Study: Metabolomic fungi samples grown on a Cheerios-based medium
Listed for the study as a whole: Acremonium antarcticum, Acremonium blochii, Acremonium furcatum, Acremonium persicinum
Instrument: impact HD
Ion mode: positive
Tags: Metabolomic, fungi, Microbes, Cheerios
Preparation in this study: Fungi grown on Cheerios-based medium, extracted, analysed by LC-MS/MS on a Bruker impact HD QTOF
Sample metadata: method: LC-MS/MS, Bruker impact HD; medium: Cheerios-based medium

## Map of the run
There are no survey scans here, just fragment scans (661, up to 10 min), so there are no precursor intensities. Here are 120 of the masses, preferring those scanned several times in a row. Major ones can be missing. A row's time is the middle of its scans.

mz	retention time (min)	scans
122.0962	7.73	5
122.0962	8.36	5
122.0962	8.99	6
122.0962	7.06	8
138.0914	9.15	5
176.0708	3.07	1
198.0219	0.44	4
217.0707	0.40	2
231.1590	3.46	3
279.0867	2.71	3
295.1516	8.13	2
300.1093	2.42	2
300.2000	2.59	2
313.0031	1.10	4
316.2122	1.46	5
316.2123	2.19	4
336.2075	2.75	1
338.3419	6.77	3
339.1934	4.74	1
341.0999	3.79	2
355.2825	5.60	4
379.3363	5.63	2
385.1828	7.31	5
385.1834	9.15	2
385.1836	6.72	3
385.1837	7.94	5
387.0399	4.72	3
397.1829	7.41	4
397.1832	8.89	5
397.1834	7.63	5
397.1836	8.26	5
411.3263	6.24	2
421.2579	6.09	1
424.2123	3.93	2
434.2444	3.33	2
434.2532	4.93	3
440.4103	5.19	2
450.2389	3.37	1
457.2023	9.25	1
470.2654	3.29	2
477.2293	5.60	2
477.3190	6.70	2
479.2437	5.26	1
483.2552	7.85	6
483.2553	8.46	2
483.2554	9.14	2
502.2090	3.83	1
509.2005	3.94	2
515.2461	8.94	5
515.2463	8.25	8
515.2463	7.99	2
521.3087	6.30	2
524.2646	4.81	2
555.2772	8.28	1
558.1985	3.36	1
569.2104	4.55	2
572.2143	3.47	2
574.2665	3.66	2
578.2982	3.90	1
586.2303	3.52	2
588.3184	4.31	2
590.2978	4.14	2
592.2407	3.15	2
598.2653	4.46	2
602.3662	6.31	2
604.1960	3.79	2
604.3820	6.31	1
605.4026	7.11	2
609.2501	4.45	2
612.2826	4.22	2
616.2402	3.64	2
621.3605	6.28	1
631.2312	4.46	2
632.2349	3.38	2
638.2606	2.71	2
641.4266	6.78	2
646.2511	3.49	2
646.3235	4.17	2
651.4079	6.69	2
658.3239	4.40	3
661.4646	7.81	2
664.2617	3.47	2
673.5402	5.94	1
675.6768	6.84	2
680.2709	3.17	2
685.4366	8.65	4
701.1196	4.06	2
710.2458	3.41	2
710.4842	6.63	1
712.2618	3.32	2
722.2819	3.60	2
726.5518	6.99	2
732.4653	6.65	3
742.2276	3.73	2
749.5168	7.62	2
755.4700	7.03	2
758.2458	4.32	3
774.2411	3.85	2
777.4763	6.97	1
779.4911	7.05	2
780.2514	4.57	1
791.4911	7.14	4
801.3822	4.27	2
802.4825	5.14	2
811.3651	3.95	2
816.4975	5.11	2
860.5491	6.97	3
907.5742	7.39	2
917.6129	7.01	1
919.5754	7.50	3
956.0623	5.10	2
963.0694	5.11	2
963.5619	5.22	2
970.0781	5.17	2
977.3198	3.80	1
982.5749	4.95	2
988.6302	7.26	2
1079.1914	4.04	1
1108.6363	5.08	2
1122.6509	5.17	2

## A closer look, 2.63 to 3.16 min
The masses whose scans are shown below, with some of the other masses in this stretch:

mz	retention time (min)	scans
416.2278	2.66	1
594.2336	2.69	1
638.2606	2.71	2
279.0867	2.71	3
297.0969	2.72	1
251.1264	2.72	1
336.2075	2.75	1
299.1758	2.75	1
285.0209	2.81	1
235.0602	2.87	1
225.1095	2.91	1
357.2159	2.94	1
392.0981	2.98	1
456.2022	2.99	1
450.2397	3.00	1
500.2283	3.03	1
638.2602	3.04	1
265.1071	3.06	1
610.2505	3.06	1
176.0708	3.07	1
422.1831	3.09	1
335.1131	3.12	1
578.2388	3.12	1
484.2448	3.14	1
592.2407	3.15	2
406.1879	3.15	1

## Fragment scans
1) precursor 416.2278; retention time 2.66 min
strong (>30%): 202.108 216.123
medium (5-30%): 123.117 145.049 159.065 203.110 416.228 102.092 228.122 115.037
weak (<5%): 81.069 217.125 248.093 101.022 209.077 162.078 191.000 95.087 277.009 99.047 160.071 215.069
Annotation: Ion C20H34NO8+, likely [M+H]+ of C20H33NO8; structure open.
Peaks:
m/z 416.228 C20H34NO8+ (precursor)
m/z 228.122 C11H18NO4+ loss of C9H16O4
m/z 216.123 C10H18NO4+
m/z 202.108 C9H16NO4+
m/z 159.065 C7H11O4+
m/z 145.049 C6H9O4+
m/z 123.117 C9H15+
m/z 102.092 C5H12NO+
m/z 81.069 C6H9+

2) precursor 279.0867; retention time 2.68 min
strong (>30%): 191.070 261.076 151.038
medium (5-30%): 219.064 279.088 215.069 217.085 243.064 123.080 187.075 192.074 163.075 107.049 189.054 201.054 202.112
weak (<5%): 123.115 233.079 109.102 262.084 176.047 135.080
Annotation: The ion is C14H15O6+.
Peaks:
m/z 279.088 C14H15O6+ (precursor)
m/z 261.076 C14H13O5+ loss of H2O
m/z 243.064 C14H11O4+ loss of 2 H2O
m/z 219.064 C12H11O4+ loss of C2H4O2
m/z 217.085 C13H13O3+ loss of CH2O3
m/z 215.069 C13H11O3+ loss of CH2O2 + H2O
m/z 201.054 C12H9O3+ loss of C2H6O3
m/z 191.070 C11H11O3+ loss of C3H4O3
m/z 189.054 C11H9O3+ loss of C3H6O3
m/z 187.075 C12H11O2+ loss of C2H4O4
m/z 163.075 C10H11O2+ loss of C4H4O4
m/z 151.038 C8H7O3+ loss of C6H8O3
m/z 123.080 C8H11O+ loss of C6H4O5
m/z 107.049 C7H7O+ loss of C7H8O5

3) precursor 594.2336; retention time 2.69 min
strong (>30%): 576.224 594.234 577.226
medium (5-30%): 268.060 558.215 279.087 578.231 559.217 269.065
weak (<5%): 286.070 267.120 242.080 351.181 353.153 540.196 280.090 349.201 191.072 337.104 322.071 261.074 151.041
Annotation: Precursor loses H2O to 576.224, 2 H2O to 558.215. Candidate ion formulas, none certain: C30H37NNaO10+, score 0.39.

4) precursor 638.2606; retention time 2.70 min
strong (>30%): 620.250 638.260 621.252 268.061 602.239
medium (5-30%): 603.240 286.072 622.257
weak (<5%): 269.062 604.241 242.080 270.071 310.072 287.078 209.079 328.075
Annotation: Precursor loses H2O to 620.250, 2 H2O to 602.239. Candidate ion formulas, none certain: C32H41NNaO11+, score 0.23.

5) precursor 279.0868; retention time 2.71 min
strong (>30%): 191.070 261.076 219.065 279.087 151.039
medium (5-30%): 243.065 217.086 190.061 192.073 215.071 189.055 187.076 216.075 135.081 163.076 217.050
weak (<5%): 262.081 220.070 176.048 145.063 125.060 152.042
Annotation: The ion is C14H15O6+. Class: Benzopyrans.
Peaks:
m/z 279.087 C14H15O6+ (precursor)
m/z 261.076 C14H13O5+ loss of H2O
m/z 243.065 C14H11O4+ loss of 2 H2O
m/z 219.065 C12H11O4+ loss of C2H4O2
m/z 217.086 C13H13O3+ loss of CH2O3
m/z 217.050 C12H9O4+ loss of C2H6O2
m/z 215.071 C13H11O3+ loss of CH2O2 + H2O
m/z 191.070 C11H11O3+ loss of C3H4O3
m/z 189.055 C11H9O3+ loss of C3H6O3
m/z 187.076 C12H11O2+ loss of C2H4O4
m/z 163.076 C10H11O2+ loss of C4H4O4
m/z 151.039 C8H7O3+ loss of C6H8O3
m/z 135.081 C9H11O+ loss of C5H4O5

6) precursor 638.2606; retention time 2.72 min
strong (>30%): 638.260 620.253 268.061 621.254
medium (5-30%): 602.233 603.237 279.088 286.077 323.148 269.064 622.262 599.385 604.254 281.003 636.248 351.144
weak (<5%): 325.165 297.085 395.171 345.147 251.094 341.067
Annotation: Ion C32H36F3N7O2P+; neutral C32H35F3N7O2P, RDBE 18; structure open.

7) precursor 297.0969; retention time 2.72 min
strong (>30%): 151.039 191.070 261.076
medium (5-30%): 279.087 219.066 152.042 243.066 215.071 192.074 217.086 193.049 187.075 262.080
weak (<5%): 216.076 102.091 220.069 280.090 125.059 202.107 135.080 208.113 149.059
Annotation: Ion C14H17O7+, likely [M+H]+ of C14H16O7; structure open.
Peaks:
m/z 279.087 C14H15O6+ loss of H2O
m/z 261.076 C14H13O5+ loss of 2 H2O
m/z 243.066 C14H11O4+ loss of 3 H2O
m/z 219.066 C12H11O4+ loss of C2H6O3
m/z 217.086 C13H13O3+ loss of CH4O4
m/z 215.071 C13H11O3+
m/z 193.049 C10H9O4+ loss of C4H8O3
m/z 191.070 C11H11O3+ loss of C3H6O4
m/z 187.075 C12H11O2+ loss of C2H6O5
m/z 151.039 C8H7O3+ loss of C6H10O4
Structure candidates for C14H16O7 [M+H]+, most likely first:
Cc1cc(O)cc2c1C(=O)CC(O)(CC(O)CC(=O)O)O2 (in silico): 10%
CC(=O)Oc1cc(O)c(C)cc1C(=O)CC(O)CC(=O)O: 9%
not listed: 81%

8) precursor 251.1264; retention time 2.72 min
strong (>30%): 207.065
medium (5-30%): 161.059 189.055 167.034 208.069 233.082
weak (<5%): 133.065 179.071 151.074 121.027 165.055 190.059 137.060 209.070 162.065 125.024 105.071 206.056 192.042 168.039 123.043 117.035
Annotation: Candidate ion formulas, none certain: C14H19O4+, score 0.29.

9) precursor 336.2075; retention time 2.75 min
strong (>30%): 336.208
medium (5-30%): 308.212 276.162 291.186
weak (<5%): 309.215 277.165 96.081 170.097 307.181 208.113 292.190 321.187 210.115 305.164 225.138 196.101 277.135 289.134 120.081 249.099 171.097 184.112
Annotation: Ion C21H26N3O+, likely [M+H]+ of C21H25N3O; structure open.
Peaks:
m/z 336.208 C21H26N3O+ (precursor)
m/z 308.212 C20H26N3+ loss of CO
m/z 307.181 C20H23N2O+ loss of CH3N
m/z 305.164 C20H21N2O+ loss of CH5N
m/z 291.186 C20H23N2+ loss of CH3NO
m/z 225.138 C15H17N2+ loss of C6H9NO
m/z 208.113 C15H14N+ loss of C6H12N2O
m/z 170.097 C12H12N+ loss of C9H14N2O
m/z 96.081 C6H10N+
Structure candidates for C21H25N3O [M+H]+, most likely first:
CC1(C)c2[nH]c3ccccc3c2CC23CN4CCCC4(CC21)C(=O)N3: 29%
not listed: 71%

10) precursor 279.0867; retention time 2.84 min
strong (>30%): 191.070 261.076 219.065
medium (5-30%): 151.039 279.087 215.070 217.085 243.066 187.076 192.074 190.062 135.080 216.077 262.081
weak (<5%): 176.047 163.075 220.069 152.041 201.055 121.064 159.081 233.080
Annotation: Comes out with scan 7, and the two masses fit one molecule, C14H16O7, as [M+H]+ there and [M+H-H2O]+ here. The ion is then C14H15O6+.
Peaks:
m/z 279.087 C14H15O6+ (precursor)
m/z 261.076 C14H13O5+ loss of H2O
m/z 243.066 C14H11O4+ loss of 2 H2O
m/z 219.065 C12H11O4+ loss of C2H4O2
m/z 217.085 C13H13O3+ loss of CH2O3
m/z 215.070 C13H11O3+ loss of CH2O2 + H2O
m/z 191.070 C11H11O3+ loss of C3H4O3
m/z 187.076 C12H11O2+ loss of C2H4O4
m/z 163.075 C10H11O2+ loss of C4H4O4
m/z 151.039 C8H7O3+ loss of C6H8O3
m/z 135.080 C9H11O+ loss of C5H4O5
Structure candidates for C14H14O6 [M+H]+, most likely first:
Alternaritin D, Cc1cc(O)cc2oc(CC(O)CC(=O)O)cc(=O)c12: 45%
not listed: 55%

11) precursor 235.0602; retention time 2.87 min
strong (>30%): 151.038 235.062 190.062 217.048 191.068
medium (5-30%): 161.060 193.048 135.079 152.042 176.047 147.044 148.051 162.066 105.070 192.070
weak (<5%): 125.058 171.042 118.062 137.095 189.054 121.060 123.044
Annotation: Ion C12H11O5+, likely [M+H]+ of C12H10O5; structure open.
Peaks:
m/z 235.062 C12H11O5+ (precursor)
m/z 217.048 C12H9O4+ loss of H2O
m/z 161.060 C10H9O2+ loss of C2H2O3
m/z 151.038 C8H7O3+ loss of C4H4O2
m/z 147.044 C9H7O2+ loss of C3H4O3
m/z 105.070 C8H9+ loss of C4H2O5
Structure candidates for C12H10O5 [M+H]+, most likely first:
Cc1cc(O)cc2oc(CC(=O)O)cc(=O)c12 (in silico): 9%
2-(5-hydroxy-7-methyl-2-oxochromen-4-yl)acetic acid, Cc1cc(O)c2c(CC(=O)O)cc(=O)oc2c1: 5%
COc1ccc2c(CC(=O)O)cc(=O)oc2c1: 3%
not listed: 83%

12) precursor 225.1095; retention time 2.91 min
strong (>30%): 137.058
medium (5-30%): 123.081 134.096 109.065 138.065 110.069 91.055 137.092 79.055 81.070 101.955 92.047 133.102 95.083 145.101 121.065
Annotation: Ion formula probably C10H18NaO4+.
Peaks:
m/z 137.058 C6H10NaO2+ loss of C4H8O2
m/z 133.102 C10H13+
m/z 123.081 C8H11O+
m/z 121.065 C8H9O+
m/z 109.065 C7H9O+
m/z 91.055 C7H7+
m/z 81.070 C6H9+ loss of C4H9NaO4
m/z 79.055 C6H7+

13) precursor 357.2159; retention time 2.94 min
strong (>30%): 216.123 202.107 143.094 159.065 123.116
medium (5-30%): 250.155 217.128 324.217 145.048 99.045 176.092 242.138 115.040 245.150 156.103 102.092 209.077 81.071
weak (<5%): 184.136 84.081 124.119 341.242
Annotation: Reads as magnesium adduct ion (MgC17H34N2O2Cl+).

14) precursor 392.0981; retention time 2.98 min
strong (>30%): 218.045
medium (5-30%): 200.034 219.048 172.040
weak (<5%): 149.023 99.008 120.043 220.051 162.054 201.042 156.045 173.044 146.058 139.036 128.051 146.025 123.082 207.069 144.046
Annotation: Candidate ion formulas, none certain: C18H18NO9+, score 0.80. Under C18H18NO9+: fragments: 218.045 C11H8NO4+, 200.034 C11H6NO3+, 172.040 C10H6NO2+, 149.023 C8H5O3+.

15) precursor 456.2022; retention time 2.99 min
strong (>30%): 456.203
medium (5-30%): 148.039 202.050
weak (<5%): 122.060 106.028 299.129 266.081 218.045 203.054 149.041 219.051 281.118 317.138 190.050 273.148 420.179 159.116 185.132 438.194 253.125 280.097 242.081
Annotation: Ion C25H30NO7+, likely [M+H]+ of C25H29NO7; structure open.
Peaks:
m/z 456.203 C25H30NO7+ (precursor)
m/z 438.194 C25H28NO6+ loss of H2O
m/z 420.179 C25H26NO5+ loss of 2 H2O
m/z 317.138 C18H21O5+ loss of C7H9NO2
m/z 299.129 C18H19O4+ loss of C7H11NO3
m/z 281.118 C18H17O3+ loss of C7H13NO4
m/z 280.097 C17H14NO3+ loss of C8H16O4
m/z 273.148 C17H21O3+ loss of C8H9NO4
m/z 266.081 C16H12NO3+ loss of C9H18O4
m/z 242.081 C14H12NO3+
m/z 219.051 C8H11O7+
m/z 218.045 C11H8NO4+
m/z 202.050 C11H8NO3+
m/z 190.050 C10H8NO3+
m/z 185.132 C14H17+
m/z 159.116 C12H15+
m/z 148.039 C8H6NO2+
m/z 122.060 C7H8NO+
m/z 106.028 C6H4NO+
Structure candidates for C25H29NO7 [M+H]+, most likely first:
CC1(CO)C(O)CCC2(C)C1CC(O)C1(C)Oc3cc(-c4cccnc4)oc(=O)c3C(=O)C21: 14%
CC12COOC1CCC1(C)C2CC(O)C2(C)Oc3cc(-c4cccnc4)oc(=O)c3C(O)C12: 5%
not listed: 81%

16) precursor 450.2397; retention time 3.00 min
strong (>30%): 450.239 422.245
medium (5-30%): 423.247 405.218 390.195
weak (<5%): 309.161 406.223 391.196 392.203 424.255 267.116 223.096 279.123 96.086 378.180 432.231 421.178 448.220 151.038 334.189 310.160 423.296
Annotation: Precursor loses CO to 422.245, CH3NO to 405.218. Candidate ion formulas, none certain: C26H32N3O4+, score 0.45.

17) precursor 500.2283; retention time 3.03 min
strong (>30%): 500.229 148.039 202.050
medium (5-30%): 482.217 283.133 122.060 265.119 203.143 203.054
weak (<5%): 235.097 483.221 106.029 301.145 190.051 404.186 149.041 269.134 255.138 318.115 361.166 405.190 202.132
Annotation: Ion C27H34NO8+, likely [M+H]+ of C27H33NO8; structure open. Class: Steroids and steroid derivatives.
Peaks:
m/z 500.229 C27H34NO8+ (precursor)
m/z 482.217 C27H32NO7+ loss of H2O
m/z 405.190 C22H29O7+ loss of C5H5NO
m/z 404.186 C25H26NO4+
m/z 361.166 C20H25O6+ loss of C7H9NO2
m/z 301.145 C18H21O4+ loss of C9H13NO4
m/z 283.133 C18H19O3+
m/z 269.134 C21H17+
m/z 255.138 C17H19O2+
m/z 235.097 C13H15O4+
m/z 203.143 C14H19O+
m/z 202.050 C11H8NO3+
m/z 190.051 C10H8NO3+
m/z 148.039 C8H6NO2+
m/z 122.060 C7H8NO+
m/z 106.029 C6H4NO+
Structure candidates for C27H33NO8 [M+H]+, most likely first:
1,11-dideacetyl pyripyropene A, CC(=O)OC1CC2C(C)(CO)C(O)CCC2(C)C2C(O)c3c(cc(-c4cccnc4)oc3=O)OC12C: 10%
COC1OCC2(C)C(CCC3(C)C2CC(O)C2(C)Oc4cc(-c5cccnc5)oc(=O)c4C(O)C32)O1: 6%
CC(=O)OCC1(C)C(O)CCC2(C)C1CC(O)C1(C)Oc3cc(-c4cccnc4)oc(=O)c3C(O)C21 (in silico): 6%
not listed: 78%

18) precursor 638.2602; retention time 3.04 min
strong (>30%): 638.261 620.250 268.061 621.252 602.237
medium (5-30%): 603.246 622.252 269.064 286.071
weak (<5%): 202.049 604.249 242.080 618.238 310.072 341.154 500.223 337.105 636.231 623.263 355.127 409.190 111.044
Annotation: Precursor loses H2O to 620.250, 2 H2O to 602.237.

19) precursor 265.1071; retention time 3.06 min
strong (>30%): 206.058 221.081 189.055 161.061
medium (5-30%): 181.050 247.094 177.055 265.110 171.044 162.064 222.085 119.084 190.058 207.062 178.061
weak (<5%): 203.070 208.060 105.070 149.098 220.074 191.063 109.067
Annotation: The ion is C14H17O5+.
Peaks:
m/z 265.110 C14H17O5+ (precursor)
m/z 221.081 C12H13O4+ loss of C2H4O
m/z 203.070 C12H11O3+ loss of C2H6O2
m/z 189.055 C11H9O3+ loss of C3H8O2
m/z 181.050 C9H9O4+ loss of C5H8O
m/z 177.055 C10H9O3+ loss of C4H8O2
m/z 171.044 C11H7O2+
m/z 161.061 C10H9O2+ loss of C4H8O3
m/z 119.084 C9H11+ loss of C5H6O5
m/z 105.070 C8H9+ loss of C6H8O5

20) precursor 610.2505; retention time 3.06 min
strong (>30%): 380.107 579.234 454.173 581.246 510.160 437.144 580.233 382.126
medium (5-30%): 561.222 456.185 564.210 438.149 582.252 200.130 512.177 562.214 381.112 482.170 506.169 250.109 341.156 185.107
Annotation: Precursor loses CO to 582.252, C2H6O to 564.210.

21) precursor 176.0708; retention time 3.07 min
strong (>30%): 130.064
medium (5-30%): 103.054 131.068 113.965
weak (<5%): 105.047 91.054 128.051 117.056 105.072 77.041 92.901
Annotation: Likely Indole-3-acetic acid, O=C(O)Cc1c[nH]c2ccccc12 (C10H9NO2, [M+H]+).
Peaks:
m/z 130.064 C9H8N+ indolylmethyl (quinolinium)
m/z 103.054 C8H7+ loss of C2H3NO2
Structure candidates for C10H9NO2 [M+H]+, most likely first:
Indole-3-acetic acid, O=C(O)Cc1c[nH]c2ccccc12: 70%
not listed: 30%

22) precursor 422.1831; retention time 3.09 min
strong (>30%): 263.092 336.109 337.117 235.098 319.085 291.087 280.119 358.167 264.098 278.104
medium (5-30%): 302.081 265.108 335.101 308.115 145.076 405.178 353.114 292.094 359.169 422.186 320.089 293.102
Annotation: Precursor loses CH2O2 + H2O to 358.167. Candidate ion formulas, none certain: C21H28NO8+, score 0.20.

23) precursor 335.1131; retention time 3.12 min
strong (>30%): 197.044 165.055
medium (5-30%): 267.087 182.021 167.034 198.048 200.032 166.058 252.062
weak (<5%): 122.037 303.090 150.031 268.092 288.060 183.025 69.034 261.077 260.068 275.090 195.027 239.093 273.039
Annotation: The ion is C17H19O7+.
Peaks:
m/z 267.087 C13H15O6+ loss of C4H4O
m/z 197.044 C9H9O5+ loss of C8H10O2
m/z 167.034 C8H7O4+ loss of C9H12O3
m/z 165.055 C9H9O3+ loss of C8H10O4

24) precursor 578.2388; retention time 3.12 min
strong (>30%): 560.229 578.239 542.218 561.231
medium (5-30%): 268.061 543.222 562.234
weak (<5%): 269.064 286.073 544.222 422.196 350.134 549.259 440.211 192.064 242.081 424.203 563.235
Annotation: Precursor loses H2O to 560.229, 2 H2O to 542.218. Candidate ion formulas, none certain: C30H37NNaO9+, score 0.26.

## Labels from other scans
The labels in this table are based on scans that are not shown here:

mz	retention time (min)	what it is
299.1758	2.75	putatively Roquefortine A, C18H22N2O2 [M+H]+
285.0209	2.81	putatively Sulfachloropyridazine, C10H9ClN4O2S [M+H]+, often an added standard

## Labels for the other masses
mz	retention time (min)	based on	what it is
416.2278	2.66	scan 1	probably C20H33NO8 [M+H]+
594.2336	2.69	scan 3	unknown
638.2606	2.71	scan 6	C32H36F3N7O2P+
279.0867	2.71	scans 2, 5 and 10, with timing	probably [M+H-H2O]+ of the molecule that gives 297.0969 (C14H16O7)
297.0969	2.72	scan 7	probably C14H16O7 [M+H]+
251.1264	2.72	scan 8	unknown
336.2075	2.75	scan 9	probably C21H25N3O [M+H]+
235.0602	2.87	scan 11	probably C12H10O5 [M+H]+
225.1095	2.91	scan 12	tentatively C10H18NaO4+
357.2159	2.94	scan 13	probably a magnesium adduct ion
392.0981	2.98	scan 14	unknown
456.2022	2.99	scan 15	probably C25H29NO7 [M+H]+
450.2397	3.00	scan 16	unknown
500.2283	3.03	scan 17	probably C27H33NO8 [M+H]+
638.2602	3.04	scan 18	unknown
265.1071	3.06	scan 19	C14H17O5+
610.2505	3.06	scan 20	unknown
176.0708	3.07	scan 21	likely Indole-3-acetic acid, C10H9NO2 [M+H]+
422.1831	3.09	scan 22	unknown
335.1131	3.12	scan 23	C17H19O7+
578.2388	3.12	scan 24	unknown
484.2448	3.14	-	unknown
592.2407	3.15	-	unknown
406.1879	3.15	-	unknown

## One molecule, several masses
- At 2.72 min, 2 masses probably come from one molecule, C14H16O7: 297.0969 [M+H]+ and 279.0867 [M+H-H2O]+.